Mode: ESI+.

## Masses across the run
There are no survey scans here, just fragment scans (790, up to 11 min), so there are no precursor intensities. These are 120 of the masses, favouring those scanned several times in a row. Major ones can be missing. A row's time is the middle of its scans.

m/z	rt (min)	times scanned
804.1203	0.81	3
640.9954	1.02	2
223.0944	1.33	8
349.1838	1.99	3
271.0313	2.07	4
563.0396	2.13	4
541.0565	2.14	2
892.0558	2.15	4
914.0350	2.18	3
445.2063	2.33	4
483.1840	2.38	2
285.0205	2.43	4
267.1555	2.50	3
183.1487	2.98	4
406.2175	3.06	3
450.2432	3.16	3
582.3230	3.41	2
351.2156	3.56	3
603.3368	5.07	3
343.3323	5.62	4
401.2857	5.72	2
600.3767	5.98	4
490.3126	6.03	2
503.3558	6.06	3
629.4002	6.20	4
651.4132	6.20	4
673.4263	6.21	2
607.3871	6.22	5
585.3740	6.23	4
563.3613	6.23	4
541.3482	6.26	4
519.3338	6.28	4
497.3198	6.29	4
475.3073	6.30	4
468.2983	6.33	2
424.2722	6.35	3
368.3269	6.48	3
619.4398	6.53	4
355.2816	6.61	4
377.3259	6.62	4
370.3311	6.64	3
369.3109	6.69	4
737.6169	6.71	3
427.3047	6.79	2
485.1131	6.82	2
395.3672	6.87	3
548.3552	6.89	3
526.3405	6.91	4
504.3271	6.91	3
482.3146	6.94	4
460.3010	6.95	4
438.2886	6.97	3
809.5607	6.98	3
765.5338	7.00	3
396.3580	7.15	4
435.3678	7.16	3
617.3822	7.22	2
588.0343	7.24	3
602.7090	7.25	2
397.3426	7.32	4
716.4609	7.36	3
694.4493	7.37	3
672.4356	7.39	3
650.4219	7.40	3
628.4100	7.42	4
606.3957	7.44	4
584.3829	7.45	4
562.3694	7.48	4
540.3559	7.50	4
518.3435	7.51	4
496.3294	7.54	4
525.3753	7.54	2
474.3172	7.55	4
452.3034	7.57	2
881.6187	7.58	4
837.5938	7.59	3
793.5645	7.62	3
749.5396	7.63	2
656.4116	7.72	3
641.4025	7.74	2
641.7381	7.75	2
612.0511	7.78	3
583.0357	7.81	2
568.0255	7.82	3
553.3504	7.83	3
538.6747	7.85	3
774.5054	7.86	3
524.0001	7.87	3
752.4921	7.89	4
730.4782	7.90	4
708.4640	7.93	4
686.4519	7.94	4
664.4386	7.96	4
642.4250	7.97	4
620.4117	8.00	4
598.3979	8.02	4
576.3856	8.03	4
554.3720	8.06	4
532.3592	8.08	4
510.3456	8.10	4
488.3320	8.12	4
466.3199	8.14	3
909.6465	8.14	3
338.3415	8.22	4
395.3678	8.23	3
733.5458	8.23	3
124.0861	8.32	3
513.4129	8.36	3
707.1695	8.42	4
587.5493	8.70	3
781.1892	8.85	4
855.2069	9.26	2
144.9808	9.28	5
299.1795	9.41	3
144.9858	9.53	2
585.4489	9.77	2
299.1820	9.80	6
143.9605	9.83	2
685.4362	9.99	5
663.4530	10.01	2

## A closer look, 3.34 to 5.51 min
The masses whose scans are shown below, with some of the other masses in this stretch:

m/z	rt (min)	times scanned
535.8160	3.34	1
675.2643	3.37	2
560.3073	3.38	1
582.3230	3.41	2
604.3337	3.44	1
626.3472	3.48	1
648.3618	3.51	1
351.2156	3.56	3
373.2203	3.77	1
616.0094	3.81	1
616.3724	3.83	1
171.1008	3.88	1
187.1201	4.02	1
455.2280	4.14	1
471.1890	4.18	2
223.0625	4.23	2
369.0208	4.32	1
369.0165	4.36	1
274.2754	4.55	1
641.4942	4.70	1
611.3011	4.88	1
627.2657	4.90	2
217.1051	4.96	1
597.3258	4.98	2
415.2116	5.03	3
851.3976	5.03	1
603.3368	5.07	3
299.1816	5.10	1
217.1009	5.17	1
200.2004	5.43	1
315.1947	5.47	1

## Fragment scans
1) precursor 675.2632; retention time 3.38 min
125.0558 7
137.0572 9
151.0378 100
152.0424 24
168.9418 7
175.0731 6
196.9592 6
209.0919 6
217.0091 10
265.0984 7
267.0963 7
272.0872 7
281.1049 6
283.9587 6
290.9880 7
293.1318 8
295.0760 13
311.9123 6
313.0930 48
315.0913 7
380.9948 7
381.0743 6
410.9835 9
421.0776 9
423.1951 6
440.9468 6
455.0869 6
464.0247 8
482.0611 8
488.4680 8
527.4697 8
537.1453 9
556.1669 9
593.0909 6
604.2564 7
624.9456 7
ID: Best ion formula, uncertain: C34H43O14+. A better scan would help confirm this.
Peak formulas, by exact mass: 151.0378 = C8H7O3+; 293.1318 = C23H17+; 295.0760 = C21H11O2+; 315.0913 = C10H19O11+; 421.0776 = C19H17O11+
Ranked candidates for C34H42O14 [M+H]+: COc1cc(CC(CO)C(CO)Cc2ccc(OC3OC(COC(=O)c4ccc(O)c(OC)c4)C(O)C(O)C3O)c(OC)c2)ccc1O 0.15; not listed 0.85

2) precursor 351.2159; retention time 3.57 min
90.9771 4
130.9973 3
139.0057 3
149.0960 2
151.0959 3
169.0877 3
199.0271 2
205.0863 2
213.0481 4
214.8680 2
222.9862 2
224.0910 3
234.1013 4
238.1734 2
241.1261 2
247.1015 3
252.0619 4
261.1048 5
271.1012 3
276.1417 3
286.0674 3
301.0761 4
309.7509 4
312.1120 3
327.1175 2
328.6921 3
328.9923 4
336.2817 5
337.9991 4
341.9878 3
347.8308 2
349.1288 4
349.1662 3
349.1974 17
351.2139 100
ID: Best ion formula, uncertain: C18H32NaO5+. A better scan would help confirm this.

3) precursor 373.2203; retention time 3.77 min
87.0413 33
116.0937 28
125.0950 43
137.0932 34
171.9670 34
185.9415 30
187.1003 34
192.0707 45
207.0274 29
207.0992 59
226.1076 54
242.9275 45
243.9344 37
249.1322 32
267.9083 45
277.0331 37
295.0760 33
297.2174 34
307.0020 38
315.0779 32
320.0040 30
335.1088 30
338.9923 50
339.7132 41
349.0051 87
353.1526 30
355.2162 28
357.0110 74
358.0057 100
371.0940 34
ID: Best ion formula, uncertain: C19H33O7+. A better scan would help confirm this. Some main peaks are unassigned, so the spectrum may be mixed.

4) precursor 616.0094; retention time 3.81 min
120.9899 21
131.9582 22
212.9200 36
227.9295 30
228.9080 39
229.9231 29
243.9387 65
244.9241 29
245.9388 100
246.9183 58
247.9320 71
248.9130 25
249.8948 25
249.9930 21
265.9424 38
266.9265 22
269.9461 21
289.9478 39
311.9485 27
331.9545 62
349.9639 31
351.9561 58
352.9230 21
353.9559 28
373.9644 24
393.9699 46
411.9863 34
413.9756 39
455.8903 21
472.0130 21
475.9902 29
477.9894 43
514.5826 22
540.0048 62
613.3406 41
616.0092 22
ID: Likely inorganic or metal-containing ion.

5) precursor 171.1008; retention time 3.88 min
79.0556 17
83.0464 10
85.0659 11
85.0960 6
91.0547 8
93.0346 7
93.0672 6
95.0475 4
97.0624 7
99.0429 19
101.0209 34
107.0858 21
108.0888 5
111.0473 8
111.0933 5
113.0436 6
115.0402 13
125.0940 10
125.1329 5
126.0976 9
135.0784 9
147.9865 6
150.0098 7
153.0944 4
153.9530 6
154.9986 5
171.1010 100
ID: Ion formula C9H15O3+; adduct and structure open. A better scan would help confirm this.

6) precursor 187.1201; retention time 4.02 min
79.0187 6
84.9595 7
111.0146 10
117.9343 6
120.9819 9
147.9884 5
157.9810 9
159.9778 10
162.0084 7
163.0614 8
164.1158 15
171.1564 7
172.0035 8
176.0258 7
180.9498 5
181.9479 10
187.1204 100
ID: Ion formula C10H16N2Na+; adduct and structure open. Another ion of the same compound would help confirm this.

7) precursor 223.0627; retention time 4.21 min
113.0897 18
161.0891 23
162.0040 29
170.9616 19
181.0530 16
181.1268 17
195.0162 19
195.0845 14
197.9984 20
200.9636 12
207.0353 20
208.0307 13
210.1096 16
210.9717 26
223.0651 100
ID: Likely siloxane background ion. A better scan would help confirm this.

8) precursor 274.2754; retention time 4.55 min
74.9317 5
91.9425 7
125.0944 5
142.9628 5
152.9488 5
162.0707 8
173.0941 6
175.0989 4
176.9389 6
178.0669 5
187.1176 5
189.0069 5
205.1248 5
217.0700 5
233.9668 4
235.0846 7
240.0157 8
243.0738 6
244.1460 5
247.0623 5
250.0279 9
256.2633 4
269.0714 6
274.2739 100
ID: Best ion formula, uncertain: C16H36NO2+. A better scan would help confirm this.

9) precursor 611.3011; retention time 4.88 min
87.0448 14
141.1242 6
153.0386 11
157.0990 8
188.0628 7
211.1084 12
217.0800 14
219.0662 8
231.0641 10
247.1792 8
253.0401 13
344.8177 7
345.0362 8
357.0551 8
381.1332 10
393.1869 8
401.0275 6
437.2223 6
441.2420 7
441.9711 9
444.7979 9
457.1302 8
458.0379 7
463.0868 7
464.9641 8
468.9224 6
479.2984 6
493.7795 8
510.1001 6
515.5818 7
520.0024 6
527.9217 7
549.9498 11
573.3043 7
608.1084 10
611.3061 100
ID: Best ion formula, uncertain: C29H48NaO12+. A better scan would help confirm this.

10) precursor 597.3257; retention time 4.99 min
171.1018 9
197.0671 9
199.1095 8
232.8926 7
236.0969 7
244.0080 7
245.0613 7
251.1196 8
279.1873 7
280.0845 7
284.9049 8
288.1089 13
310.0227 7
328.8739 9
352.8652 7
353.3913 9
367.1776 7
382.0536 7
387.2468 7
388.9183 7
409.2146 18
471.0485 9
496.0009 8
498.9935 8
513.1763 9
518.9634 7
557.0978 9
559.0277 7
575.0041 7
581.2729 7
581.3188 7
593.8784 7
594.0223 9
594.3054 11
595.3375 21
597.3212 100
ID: Ion formula C29H50NaO11+; adduct and structure open. A better scan would help confirm this.

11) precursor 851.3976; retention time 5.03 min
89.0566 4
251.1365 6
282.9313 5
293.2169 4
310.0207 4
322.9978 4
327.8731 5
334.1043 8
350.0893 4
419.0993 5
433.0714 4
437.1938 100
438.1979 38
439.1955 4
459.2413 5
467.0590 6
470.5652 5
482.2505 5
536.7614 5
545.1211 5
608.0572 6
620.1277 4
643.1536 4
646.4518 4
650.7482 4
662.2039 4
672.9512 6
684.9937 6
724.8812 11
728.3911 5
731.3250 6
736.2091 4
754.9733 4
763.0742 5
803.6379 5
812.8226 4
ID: Best ion formula, uncertain: C48H60NaO12+. A better scan would help confirm this.
Peak formulas, by exact mass: 459.2413 = C19H39O12+

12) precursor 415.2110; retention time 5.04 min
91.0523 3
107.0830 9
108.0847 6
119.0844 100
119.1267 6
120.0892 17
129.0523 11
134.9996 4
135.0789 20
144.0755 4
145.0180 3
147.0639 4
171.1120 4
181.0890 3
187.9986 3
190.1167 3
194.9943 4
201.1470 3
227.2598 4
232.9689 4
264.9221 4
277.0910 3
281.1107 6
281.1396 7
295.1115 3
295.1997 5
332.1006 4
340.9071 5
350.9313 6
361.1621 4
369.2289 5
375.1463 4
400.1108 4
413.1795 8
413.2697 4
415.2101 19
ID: Ion C24H31O6+, likely [M+H]+ of C24H30O6; structure open.
Peak formulas, by exact mass: 119.0844 = C9H11+; 415.2101 = C24H31O6+ (precursor)

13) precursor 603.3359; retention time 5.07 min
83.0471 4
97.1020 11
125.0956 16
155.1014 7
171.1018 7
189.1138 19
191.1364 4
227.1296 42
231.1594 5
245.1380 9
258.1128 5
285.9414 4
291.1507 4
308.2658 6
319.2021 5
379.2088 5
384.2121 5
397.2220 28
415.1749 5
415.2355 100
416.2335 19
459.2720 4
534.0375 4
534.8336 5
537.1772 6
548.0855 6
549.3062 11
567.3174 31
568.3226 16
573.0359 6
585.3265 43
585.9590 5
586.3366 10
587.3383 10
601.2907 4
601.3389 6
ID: Best ion formula, uncertain: C30H51O12+. Another ion of the same compound would help confirm this.

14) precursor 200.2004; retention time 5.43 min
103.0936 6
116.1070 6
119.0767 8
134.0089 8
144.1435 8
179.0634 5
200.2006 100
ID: Best ion formula, uncertain: C12H26NO+. A better scan would help confirm this.

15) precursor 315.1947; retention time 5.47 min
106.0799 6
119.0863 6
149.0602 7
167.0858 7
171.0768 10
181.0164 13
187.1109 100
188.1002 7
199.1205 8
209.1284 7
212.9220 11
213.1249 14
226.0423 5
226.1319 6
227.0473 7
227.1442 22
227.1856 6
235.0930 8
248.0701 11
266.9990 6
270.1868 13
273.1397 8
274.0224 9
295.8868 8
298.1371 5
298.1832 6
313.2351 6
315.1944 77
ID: Tentatively CC(C)c1ccc2c(c1)C(=O)CC1C(C)(C(=O)O)CCCC21C or a related isomer (C20H26O3, [M+H]+).
Peak formulas, by exact mass: 119.0863 = C9H11+; 149.0602 = C9H9O2+; 167.0858 = C13H11+; 187.1109 = C13H15O+; 315.1944 = C20H27O3+ (precursor)
Ranked candidates for C20H26O3 [M+H]+: CC(C)c1ccc2c(c1)C(=O)CC1C(C)(C(=O)O)CCCC21C 0.43; not listed 0.57

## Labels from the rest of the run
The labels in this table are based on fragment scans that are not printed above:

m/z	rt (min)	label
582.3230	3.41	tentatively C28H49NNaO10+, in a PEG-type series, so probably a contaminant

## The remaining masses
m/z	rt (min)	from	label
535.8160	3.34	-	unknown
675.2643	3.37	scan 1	tentatively C34H43O14+
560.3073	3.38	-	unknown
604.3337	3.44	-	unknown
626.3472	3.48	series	probably a PEG-type polymer or detergent, one of a series with steps of C2H4O
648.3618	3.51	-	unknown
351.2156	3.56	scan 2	tentatively C18H32NaO5+
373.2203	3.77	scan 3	tentatively C19H33O7+ (the spectrum may be mixed)
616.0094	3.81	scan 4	probably an inorganic or metal-containing ion
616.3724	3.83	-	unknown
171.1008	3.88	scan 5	probably C9H15O3+
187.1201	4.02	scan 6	probably C10H16N2Na+
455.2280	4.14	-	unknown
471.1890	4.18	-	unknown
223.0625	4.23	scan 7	probably a siloxane background ion
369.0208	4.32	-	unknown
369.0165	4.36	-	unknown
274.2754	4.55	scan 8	tentatively C16H36NO2+
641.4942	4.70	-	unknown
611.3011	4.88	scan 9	tentatively C29H48NaO12+
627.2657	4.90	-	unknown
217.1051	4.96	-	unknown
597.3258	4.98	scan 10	probably C29H50NaO11+
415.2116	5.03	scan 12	probably C24H30O6 [M+H]+
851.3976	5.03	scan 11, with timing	probably [2M+Na]+ of the molecule that gives 415.2116 (C24H30O6)
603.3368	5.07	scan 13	tentatively C30H51O12+
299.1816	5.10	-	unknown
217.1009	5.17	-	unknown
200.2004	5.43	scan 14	tentatively C12H26NO+
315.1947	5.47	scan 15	tentatively CC(C)c1ccc2c(c1)C(=O)CC1C(C)(C(=O)O)CCCC21C or an isomer, C20H26O3 [M+H]+

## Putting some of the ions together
- At 5.03 min, 2 masses probably come from one molecule, C24H30O6: 415.2116 [M+H]+ and 851.3976 [2M+Na]+.